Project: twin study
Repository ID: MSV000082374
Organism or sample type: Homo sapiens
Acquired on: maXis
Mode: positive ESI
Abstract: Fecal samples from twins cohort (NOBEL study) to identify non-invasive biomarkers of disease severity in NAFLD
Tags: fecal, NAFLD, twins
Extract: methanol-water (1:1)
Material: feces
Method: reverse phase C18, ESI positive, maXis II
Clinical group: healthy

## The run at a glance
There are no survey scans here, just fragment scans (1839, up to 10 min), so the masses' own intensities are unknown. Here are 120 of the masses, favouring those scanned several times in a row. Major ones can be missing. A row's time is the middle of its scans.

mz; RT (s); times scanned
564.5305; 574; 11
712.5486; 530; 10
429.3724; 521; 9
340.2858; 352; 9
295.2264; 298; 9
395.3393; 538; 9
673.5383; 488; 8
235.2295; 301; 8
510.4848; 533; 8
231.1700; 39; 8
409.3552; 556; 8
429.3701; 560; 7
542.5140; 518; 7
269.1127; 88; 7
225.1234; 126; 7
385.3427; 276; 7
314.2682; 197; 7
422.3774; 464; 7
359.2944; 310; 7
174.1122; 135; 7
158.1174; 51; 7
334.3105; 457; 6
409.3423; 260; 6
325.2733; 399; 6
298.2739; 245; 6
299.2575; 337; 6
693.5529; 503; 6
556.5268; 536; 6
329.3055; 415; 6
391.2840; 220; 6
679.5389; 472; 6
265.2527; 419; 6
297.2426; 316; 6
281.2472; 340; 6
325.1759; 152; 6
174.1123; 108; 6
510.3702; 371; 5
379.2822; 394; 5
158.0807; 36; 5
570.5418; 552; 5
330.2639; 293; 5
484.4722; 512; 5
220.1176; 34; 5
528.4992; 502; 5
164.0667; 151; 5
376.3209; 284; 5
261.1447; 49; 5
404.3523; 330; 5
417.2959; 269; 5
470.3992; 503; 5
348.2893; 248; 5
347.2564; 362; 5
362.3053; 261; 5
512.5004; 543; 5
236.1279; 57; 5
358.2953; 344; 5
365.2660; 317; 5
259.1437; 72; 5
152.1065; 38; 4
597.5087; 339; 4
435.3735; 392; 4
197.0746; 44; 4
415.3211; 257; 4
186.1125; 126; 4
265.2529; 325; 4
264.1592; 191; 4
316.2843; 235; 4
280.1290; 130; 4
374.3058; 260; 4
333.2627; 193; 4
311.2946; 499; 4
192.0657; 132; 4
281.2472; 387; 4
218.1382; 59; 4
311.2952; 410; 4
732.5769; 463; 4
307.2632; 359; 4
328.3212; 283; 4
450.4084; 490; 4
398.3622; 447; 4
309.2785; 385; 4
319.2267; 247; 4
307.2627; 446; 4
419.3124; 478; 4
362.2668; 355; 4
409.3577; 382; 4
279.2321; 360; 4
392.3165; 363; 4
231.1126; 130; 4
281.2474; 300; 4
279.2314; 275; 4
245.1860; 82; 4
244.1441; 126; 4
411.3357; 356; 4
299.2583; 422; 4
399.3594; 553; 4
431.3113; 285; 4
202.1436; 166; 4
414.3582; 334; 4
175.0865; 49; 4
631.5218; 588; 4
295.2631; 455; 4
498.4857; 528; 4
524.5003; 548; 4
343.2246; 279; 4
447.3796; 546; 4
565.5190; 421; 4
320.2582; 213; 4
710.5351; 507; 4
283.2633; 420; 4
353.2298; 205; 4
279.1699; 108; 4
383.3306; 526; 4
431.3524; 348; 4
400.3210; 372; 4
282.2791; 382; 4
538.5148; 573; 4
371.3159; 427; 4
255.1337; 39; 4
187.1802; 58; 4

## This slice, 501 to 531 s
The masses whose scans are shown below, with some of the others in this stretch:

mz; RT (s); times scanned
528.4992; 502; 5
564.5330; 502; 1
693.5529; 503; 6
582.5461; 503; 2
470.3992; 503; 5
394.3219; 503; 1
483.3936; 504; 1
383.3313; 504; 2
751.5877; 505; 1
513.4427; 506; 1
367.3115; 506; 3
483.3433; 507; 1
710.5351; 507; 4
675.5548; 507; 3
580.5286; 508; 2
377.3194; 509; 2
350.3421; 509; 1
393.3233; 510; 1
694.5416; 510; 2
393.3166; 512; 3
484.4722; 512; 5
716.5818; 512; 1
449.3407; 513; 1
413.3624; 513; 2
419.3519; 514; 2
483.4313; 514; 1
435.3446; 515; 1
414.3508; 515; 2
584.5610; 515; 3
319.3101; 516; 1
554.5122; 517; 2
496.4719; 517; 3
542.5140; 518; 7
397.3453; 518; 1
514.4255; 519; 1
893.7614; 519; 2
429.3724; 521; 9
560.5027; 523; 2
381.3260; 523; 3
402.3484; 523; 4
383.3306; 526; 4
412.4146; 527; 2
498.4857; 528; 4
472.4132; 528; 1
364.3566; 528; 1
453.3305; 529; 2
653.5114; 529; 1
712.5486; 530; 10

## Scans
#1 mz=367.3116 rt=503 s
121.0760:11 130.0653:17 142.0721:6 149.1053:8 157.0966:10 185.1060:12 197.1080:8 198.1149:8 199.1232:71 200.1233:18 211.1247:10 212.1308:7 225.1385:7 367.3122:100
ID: Fragments with one fitting formula: 130.0653 C9H8N+. Often a marker: 130.0653 (indole methylene); isomers are possible. Ranked ion formulas (unconfirmed): C25H39N2+, score 0.16.

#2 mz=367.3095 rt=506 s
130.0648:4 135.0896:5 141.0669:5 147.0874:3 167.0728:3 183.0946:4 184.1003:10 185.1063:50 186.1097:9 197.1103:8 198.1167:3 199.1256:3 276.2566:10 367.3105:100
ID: Ion formula probably C25H39N2+. Confidence 0.56.
Possible structures for C25H38N2 [M+H]+ (probability):
  1-N-phenyl-4-N-tridecan-7-ylbenzene-1,4-diamine, CCCCCCC(CCCCCC)Nc1ccc(Nc2ccccc2)cc1 (14%)
  2-dodecyl-1,3-dimethyl-2H-perimidine, CCCCCCCCCCCCC1N(C)c2cccc3cccc(c23)N1C (6%)
  1-N-phenyl-4-N-tridecan-2-ylbenzene-1,4-diamine, CCCCCCCCCCCC(C)Nc1ccc(Nc2ccccc2)cc1 (3%)
  none of these (77%)
Fragment ions:
  m/z 130.0648 C9H8N+
  m/z 184.1003 C12H12N2+•
  m/z 185.1063 C12H13N2+
  m/z 276.2566 C18H32N2+•
  m/z 367.3105 C25H39N2+ (precursor)

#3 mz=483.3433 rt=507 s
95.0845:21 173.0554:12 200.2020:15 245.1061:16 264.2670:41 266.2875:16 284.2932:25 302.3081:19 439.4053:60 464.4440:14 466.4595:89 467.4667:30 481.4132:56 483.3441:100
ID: Ion formula probably C26H47N2O6+. This spectrum alone may not be enough to confirm it.

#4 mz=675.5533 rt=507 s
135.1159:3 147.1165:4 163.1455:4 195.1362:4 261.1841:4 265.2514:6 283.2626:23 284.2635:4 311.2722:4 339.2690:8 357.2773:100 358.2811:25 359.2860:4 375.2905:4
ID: Ion C42H75O6+, likely [M+H]+ of C42H74O6; structure open. Confidence 0.89. Likely class: Steroids and steroid derivatives.
Possible structures for C42H74O6 [M+H]+ (probability):
  CCCCCCC(O)CCCCCCCCCCC(=O)OC1CCC2(C)C(CCC3C2CC(O)C2(C)C(C(C)CCC(=O)O)CCC32)C1 (in silico) (8%)
  CCCCCCC(O)CCCCCCCCCCC(=O)OC1CCC2(C)C(C1)CC(O)C1C2CCC2(C)C(C(C)CCC(=O)O)CCC12 (in silico) (6%)
  none of these (86%)
Fragment ions:
  m/z 147.1165 C11H15+
  m/z 261.1841 C17H25O2+
  m/z 265.2514 C18H33O+
  m/z 283.2626 C18H35O2+
  m/z 339.2690 C24H35O+
  m/z 357.2773 C24H37O2+
  m/z 375.2905 C24H39O3+

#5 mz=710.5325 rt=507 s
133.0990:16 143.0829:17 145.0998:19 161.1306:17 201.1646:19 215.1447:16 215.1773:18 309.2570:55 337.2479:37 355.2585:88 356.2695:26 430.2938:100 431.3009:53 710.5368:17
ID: Ion C44H72NO6+, likely [M+H]+ of C44H71NO6; structure open. Confidence 0.89. Likely class: Steroids and steroid derivatives.
Possible structures for C44H71NO6 [M+H]+ (probability):
  CCCCCC=CCC=CCCCCCCCC(=O)OC1CCC2(C)C(CCC3C2CC(=O)C2(C)C(C(C)CCC(=O)NCC(=O)O)CCC32)C1 (in silico) (16%)
  none of these (84%)
Fragment ions:
  m/z 145.0998 C11H13+
  m/z 201.1646 C15H21+
  m/z 309.2570 C23H33+
  m/z 356.2695 C24H36O2+•
  m/z 430.2938 C26H40NO4+
  m/z 431.3009 C26H41NO4+•
  m/z 710.5368 C44H72NO6+ (precursor)

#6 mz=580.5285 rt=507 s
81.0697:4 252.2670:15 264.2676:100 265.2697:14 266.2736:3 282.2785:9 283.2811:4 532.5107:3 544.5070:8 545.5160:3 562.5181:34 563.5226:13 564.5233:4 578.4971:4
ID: Ion C36H70NO4+, likely [M+H]+ of C36H69NO4; structure open. Confidence 0.96.
Fragment ions:
  m/z 252.2670 C17H34N+
  m/z 264.2676 C18H34N+
  m/z 282.2785 C18H36NO+
  m/z 544.5070 C36H66NO2+ (loss of 2 H2O)
  m/z 562.5181 C36H68NO3+ (loss of H2O)

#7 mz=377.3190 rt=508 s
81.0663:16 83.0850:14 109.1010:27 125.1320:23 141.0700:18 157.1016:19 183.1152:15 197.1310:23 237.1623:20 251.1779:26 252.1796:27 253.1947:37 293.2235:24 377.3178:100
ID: Ion formula C28H41+; adduct and structure open. Confidence 0.91. Likely class: Steroids and steroid derivatives. This scan alone may not settle the call.
Possible structures (probability):
  CC(C)C(C)C=CC(C)C1CCC2C3=CC=C4C=CCCC4(C)C3=CCC21C as [M+H]+ (8%)
  1alpha-hydroxyvitamin D2, C=C1C(=CC=C2CCCC3(C)C2CCC3C(C)C=CC(C)C(C)C)CC(O)CC1O as [M+H-2H2O]+ (3%)
  none of these (89%)
Fragment ions:
  m/z 83.0850 C6H11+
  m/z 109.1010 C8H13+
  m/z 125.1320 C9H17+
  m/z 141.0700 C11H9+
  m/z 157.1016 C12H13+
  m/z 183.1152 C14H15+
  m/z 197.1310 C15H17+
  m/z 237.1623 C18H21+
  m/z 251.1779 C19H23+
  m/z 253.1947 C19H25+
  m/z 377.3178 C28H41+ (precursor)

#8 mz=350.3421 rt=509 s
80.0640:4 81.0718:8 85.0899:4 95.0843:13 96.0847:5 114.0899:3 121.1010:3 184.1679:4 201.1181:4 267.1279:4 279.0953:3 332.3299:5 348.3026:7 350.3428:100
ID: Ion formula probably C23H44NO+. This scan alone may not settle the call.

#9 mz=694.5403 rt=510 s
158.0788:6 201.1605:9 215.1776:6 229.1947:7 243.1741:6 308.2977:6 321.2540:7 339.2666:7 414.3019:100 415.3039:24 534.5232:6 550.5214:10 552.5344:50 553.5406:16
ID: [M+H-H2O]+ of C44H73NO6; a weak lead is CCCCCC=CCC=CCCCCCCCC(=O)OC1CCC2(C)C(CCC3C2CC(O)C2(C)C(C(C)CCC(=O)NCC(=O)O)CCC32)C1 or something close to it. Confidence 0.61.
Fragment ions:
  m/z 215.1776 C16H23+
  m/z 229.1947 C17H25+
  m/z 243.1741 C17H23O+
  m/z 339.2666 C24H35O+
  m/z 414.3019 C26H40NO3+

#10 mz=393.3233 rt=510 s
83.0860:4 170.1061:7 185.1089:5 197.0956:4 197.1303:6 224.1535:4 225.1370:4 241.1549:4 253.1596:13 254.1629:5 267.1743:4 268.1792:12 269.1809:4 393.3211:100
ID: Fragments with one fitting formula: 83.0860 C6H11+.

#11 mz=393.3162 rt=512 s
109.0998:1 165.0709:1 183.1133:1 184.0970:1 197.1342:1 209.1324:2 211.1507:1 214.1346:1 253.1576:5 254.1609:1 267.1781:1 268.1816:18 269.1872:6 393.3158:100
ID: Ion formula probably C28H41O+. This scan alone may not settle the call. Confidence 0.76.
Possible structures for C28H40O [M+H]+ (probability):
  Ergosta-4,6,8(14),22-tetraen-3-one, CC(C)C(C)C=CC(C)C1CCC2=C3C=CC4=CC(=O)CCC4(C)C3CCC21C (38%)
  none of these (62%)
Fragment ions:
  m/z 209.1324 C16H17+
  m/z 253.1576 C18H21O+
  m/z 268.1816 C19H24O+•
  m/z 393.3158 C28H41O+ (precursor)

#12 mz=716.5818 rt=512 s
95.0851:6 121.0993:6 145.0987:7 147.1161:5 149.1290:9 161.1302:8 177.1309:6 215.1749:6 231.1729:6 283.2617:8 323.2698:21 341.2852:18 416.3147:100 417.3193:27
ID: Ion C44H78NO6+, likely [M+H]+ of C44H77NO6; structure open. Confidence 0.86. Likely class: Steroids and steroid derivatives.
Possible structures for C44H77NO6 [M+H]+ (probability):
  CCCCCCC(O)CCCCCCCCCCC(=O)OC1CCC2(C)C(CCC3C2CCC2(C)C(C(C)CCC(=O)NCC(=O)O)CCC32)C1 (in silico) (17%)
  none of these (83%)
Fragment ions:
  m/z 95.0851 C7H11+
  m/z 147.1161 C11H15+
  m/z 231.1729 C16H23O+
  m/z 283.2617 C18H35O2+
  m/z 341.2852 C24H37O+
  m/z 416.3147 C26H42NO3+

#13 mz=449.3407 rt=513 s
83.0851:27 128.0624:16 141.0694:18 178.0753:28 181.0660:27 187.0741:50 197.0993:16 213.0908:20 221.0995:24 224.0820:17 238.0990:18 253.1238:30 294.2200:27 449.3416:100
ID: Fragments with one fitting formula: 141.0694 C11H9+, 83.0851 C6H11+.

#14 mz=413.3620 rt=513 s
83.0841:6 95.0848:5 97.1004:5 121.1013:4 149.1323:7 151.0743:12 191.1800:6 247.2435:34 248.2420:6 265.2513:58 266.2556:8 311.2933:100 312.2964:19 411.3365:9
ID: Ion C25H49O4+, likely [M+H]+ of C25H48O4; structure open. Confidence 0.95. Likely class: Fatty Acyls.
Fragment ions:
  m/z 95.0848 C7H11+
  m/z 97.1004 C7H13+
  m/z 121.1013 C9H13+
  m/z 149.1323 C11H17+
  m/z 151.0743 C9H11O2+
  m/z 191.1800 C14H23+
  m/z 265.2513 C18H33O+
  m/z 311.2933 C20H39O2+

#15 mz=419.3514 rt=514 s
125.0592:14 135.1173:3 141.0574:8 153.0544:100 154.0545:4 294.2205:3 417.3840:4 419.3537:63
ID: Ion formula probably C27H47O3+. This scan alone may not settle the call. Confidence 0.78.
Fragment ions:
  m/z 125.0592 C7H9O2+
  m/z 153.0544 C8H9O3+
  m/z 419.3537 C27H47O3+ (precursor)

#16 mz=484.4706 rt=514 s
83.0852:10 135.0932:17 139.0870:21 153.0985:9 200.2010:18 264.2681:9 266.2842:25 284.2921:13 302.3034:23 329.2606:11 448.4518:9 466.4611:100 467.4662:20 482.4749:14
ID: Ion C30H62NO3+, likely [M+H]+ of C30H61NO3; structure open. Confidence 0.82. Likely class: Sphingolipids.
Fragment ions:
  m/z 83.0852 C6H11+
  m/z 200.2010 C12H26NO+
  m/z 264.2681 C18H34N+
  m/z 266.2842 C18H36N+
  m/z 302.3034 C18H40NO2+
  m/z 448.4518 C30H58NO+ (loss of 2 H2O)
  m/z 466.4611 C30H60NO2+ (loss of H2O)

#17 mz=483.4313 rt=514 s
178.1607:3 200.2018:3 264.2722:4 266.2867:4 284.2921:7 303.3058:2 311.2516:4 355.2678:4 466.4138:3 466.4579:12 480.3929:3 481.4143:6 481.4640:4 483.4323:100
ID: Unassigned.

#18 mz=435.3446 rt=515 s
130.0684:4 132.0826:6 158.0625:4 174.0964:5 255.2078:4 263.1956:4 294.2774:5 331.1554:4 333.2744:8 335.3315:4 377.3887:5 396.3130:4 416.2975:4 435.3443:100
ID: Elutes with scan 14, and together they fit one molecule, C25H48O4, as [M+H]+ there and [M+Na]+ here. That would make the ion C25H48NaO4+.

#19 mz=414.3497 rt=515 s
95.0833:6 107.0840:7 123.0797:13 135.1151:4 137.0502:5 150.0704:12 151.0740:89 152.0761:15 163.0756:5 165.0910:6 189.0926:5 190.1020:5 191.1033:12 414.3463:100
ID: Ranked ion formulas (unconfirmed): C24H49NO2P+, score 0.09.

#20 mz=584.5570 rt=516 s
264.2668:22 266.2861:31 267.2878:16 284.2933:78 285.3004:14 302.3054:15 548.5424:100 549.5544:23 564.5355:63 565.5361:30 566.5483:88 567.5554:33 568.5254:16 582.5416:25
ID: A weak lead: Cer 36:0;O3, C36H73NO4, [M+H]+. Confidence 0.58.
Fragment ions:
  m/z 264.2668 C18H34N+
  m/z 284.2933 C18H38NO+
  m/z 302.3054 C18H40NO2+
  m/z 548.5424 C36H70NO2+ (loss of 2 H2O)
  m/z 566.5483 C36H72NO3+ (loss of H2O)
  m/z 568.5254 C35H70NO4+ (loss of CH4)

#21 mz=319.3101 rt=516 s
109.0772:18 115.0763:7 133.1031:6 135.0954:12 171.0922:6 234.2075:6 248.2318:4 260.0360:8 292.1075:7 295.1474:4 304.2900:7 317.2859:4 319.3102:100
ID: Ion formula probably C21H39N2+.

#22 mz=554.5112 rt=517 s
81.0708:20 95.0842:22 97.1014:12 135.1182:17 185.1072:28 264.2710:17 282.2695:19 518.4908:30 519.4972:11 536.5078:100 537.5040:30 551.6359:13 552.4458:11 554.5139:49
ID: Ion formula C34H68NO4+; adduct and structure open. This scan alone may not settle the call.

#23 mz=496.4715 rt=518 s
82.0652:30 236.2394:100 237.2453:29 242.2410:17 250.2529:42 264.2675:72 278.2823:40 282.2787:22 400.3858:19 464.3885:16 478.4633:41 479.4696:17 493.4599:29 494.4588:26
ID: Fragments are those of a ceramide. Mass fits Cer 31:1;O2, C31H61NO3, as [M+H]+.
Fragment ions:
  m/z 82.0652 C5H8N+
  m/z 250.2529 C17H32N+
  m/z 264.2675 C18H34N+
  m/z 278.2823 C19H36N+
  m/z 282.2787 C18H36NO+
  m/z 478.4633 C31H60NO2+ (loss of H2O)

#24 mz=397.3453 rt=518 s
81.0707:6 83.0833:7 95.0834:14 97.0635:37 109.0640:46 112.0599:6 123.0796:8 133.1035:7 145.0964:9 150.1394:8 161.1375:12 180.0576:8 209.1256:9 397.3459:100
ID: Ion formula probably C28H45O+.

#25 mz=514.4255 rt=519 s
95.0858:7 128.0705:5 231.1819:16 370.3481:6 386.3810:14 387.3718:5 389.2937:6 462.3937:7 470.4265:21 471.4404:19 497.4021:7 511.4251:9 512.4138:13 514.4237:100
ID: Fragments with one fitting formula: 95.0858 C7H11+.

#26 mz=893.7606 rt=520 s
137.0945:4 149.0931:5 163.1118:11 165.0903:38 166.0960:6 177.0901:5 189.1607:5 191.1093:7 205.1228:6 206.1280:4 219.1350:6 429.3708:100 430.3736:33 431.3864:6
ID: Ion formula probably C58H101O6+. This scan alone may not settle the call. Confidence 0.71.
Fragment ions:
  m/z 163.1118 C11H15O+
  m/z 165.0903 C10H13O2+
  m/z 177.0901 C11H13O2+
  m/z 205.1228 C13H17O2+
  m/z 429.3708 C29H49O2+
  m/z 431.3864 C29H51O2+

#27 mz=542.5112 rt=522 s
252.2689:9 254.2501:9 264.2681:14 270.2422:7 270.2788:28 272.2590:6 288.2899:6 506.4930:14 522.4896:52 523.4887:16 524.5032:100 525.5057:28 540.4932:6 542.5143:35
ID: Ion C33H68NO4+, likely [M+H]+ of C33H67NO4; structure open. Confidence 0.97. Likely class: Sphingolipids.
Fragment ions:
  m/z 252.2689 C17H34N+
  m/z 264.2681 C18H34N+
  m/z 270.2422 C16H32NO2+
  m/z 270.2788 C17H36NO+
  m/z 272.2590 C16H34NO2+
  m/z 288.2899 C17H38NO2+
  m/z 506.4930 C33H64NO2+ (loss of 2 H2O)
  m/z 524.5032 C33H66NO3+ (loss of H2O)
  m/z 542.5143 C33H68NO4+ (precursor)

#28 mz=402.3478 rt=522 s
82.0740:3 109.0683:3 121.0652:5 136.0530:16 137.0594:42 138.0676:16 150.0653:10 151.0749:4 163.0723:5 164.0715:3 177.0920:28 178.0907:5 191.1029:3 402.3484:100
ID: Fragments with one fitting formula: 121.0652 C8H9O+.

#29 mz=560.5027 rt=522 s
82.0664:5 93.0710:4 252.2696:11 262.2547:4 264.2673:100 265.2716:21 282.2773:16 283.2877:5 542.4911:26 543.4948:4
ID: A weak lead: Cer 36:4;O2, C36H65NO3, [M+H]+. Confidence 0.53.
Fragment ions:
  m/z 252.2696 C17H34N+
  m/z 264.2673 C18H34N+
  m/z 282.2773 C18H36NO+
  m/z 542.4911 C36H64NO2+ (loss of H2O)

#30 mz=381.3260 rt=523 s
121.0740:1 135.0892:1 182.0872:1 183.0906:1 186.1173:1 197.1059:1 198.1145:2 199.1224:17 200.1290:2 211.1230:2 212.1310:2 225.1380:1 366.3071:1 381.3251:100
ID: Ion formula probably C26H41N2+. This scan alone may not settle the call. Confidence 0.71.
Fragment ions:
  m/z 183.0906 C12H11N2+
  m/z 197.1059 C13H13N2+
  m/z 199.1224 C13H15N2+
  m/z 200.1290 C13H16N2+•
  m/z 211.1230 C14H15N2+
  m/z 225.1380 C15H17N2+
  m/z 381.3251 C26H41N2+ (precursor)

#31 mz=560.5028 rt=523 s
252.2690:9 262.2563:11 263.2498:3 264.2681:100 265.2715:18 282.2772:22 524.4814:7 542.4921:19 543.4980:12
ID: A weak lead: Cer 36:4;O2, C36H65NO3, [M+H]+. Confidence 0.53.
Fragment ions:
  m/z 252.2690 C17H34N+
  m/z 264.2681 C18H34N+
  m/z 282.2772 C18H36NO+
  m/z 524.4814 C36H62NO+ (loss of 2 H2O)
  m/z 542.4921 C36H64NO2+ (loss of H2O)
  m/z 543.4980 C36H65NO2+•

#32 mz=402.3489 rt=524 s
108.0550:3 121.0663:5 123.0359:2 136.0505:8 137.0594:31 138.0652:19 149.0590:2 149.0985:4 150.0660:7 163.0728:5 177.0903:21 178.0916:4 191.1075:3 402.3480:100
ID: Fragments with one fitting formula: 138.0652 C6H8N3O+, 108.0550 C5H6N3+.

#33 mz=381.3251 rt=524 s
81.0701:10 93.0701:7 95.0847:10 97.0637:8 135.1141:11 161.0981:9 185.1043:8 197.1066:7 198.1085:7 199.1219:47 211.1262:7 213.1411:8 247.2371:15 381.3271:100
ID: Ion formula probably C26H41N2+. This scan alone may not settle the call.

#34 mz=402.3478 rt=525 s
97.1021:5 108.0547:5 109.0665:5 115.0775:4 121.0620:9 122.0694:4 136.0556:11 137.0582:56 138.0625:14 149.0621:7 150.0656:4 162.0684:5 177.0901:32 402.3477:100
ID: Fragments with one fitting formula: 108.0547 C5H6N3+, 97.1021 C7H13+. Ranked ion formulas (unconfirmed): C25H44N3O+, score 0.10.

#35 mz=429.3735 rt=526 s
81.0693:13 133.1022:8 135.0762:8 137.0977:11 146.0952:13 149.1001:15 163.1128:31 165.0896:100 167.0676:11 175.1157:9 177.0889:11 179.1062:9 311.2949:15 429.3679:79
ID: Fragments with one fitting formula: 81.0693 C6H9+.

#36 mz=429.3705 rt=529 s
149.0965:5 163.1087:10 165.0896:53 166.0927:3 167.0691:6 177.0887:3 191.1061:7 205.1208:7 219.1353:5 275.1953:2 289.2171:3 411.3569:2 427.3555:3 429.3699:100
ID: Ion formula C29H49O2+; adduct and structure open. Confidence 0.99. Likely class: Prenol lipids.
Possible structures (probability):
  Cc1c(C)c2c(c(C)c1O)C=CC(C)(CCCC(C)CCCC(C)CCCC(C)C)O2 as [M+H]+ (12%)
  Tocopherylquinone, CC1=C(C)C(=O)C(CCC(C)(O)CCCC(C)CCCC(C)CCCC(C)C)=C(C)C1=O as [M+H-H2O]+ (9%)
  Cc1c(C)c2c(c(C)c1O)CCC(C)(CCCC(C)CCCC(C)CCCC(C)(C)O)O2 as [M+H-H2O]+ (4%)
  13-hydroxy-alpha-tocopherol, Cc1c(C)c2c(c(C)c1O)CCC(C)(CCCC(C)CCCC(C)CCCC(C)CO)O2 as [M+H-H2O]+ (3%)
  none of these (72%)
Fragment ions:
  m/z 149.0965 C10H13O+
  m/z 165.0896 C10H13O2+
  m/z 191.1061 C12H15O2+
  m/z 205.1208 C13H17O2+
  m/z 289.2171 C19H29O2+
  m/z 429.3699 C29H49O2+ (precursor)

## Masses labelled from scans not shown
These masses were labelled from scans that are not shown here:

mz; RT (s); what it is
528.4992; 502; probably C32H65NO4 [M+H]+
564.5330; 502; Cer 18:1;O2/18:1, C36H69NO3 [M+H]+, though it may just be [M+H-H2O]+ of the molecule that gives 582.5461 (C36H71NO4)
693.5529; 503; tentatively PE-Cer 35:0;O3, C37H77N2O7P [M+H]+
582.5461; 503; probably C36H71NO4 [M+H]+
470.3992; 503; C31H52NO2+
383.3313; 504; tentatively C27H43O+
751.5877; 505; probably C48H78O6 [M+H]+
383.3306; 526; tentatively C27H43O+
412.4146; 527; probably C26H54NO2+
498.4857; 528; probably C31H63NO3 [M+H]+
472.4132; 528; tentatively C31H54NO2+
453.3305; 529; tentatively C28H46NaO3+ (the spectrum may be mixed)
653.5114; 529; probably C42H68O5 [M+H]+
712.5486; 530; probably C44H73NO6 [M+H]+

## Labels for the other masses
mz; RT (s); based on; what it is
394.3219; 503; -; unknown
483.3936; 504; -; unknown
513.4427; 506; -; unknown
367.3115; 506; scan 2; tentatively C25H39N2+
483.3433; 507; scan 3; tentatively C26H47N2O6+
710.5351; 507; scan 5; probably C44H71NO6 [M+H]+
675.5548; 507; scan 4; probably C42H74O6 [M+H]+
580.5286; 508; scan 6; probably C36H69NO4 [M+H]+
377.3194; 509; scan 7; probably C28H41+
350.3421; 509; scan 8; tentatively C23H44NO+
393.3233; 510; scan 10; unknown
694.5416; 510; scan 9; tentatively CCCCCC=CCC=CCCCCCCCC(=O)OC1CCC2(C)C(CCC3C2CC(O)C2(C)C(C(C)CCC(=O)NCC(=O)O)CCC32)C1 or an isomer, C44H73NO6 [M+H-H2O]+
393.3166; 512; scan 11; tentatively C28H41O+
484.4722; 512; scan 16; probably C30H61NO3 [M+H]+
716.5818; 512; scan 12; probably C44H77NO6 [M+H]+
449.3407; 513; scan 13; unknown
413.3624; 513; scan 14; probably C25H48O4 [M+H]+
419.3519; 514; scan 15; tentatively C27H47O3+
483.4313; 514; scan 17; unknown
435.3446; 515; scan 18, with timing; probably [M+Na]+ of the molecule that gives 413.3624 (C25H48O4)
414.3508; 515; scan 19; unknown
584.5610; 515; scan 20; tentatively Cer 36:0;O3, C36H73NO4 [M+H]+
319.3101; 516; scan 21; tentatively C21H39N2+
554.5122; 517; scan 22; probably C34H68NO4+
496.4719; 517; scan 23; Cer 31:1;O2, C31H61NO3 [M+H]+
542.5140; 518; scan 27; probably C33H67NO4 [M+H]+
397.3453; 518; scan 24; tentatively C28H45O+
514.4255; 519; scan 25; unknown
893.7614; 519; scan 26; tentatively C58H101O6+
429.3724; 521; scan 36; C29H49O2+
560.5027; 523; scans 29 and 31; tentatively Cer 36:4;O2, C36H65NO3 [M+H]+
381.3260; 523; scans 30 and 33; tentatively C26H41N2+
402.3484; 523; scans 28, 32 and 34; unknown
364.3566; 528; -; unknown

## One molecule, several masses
- At 513 s, 2 masses probably come from one molecule, C25H48O4: 413.3624 [M+H]+ and 435.3446 [M+Na]+.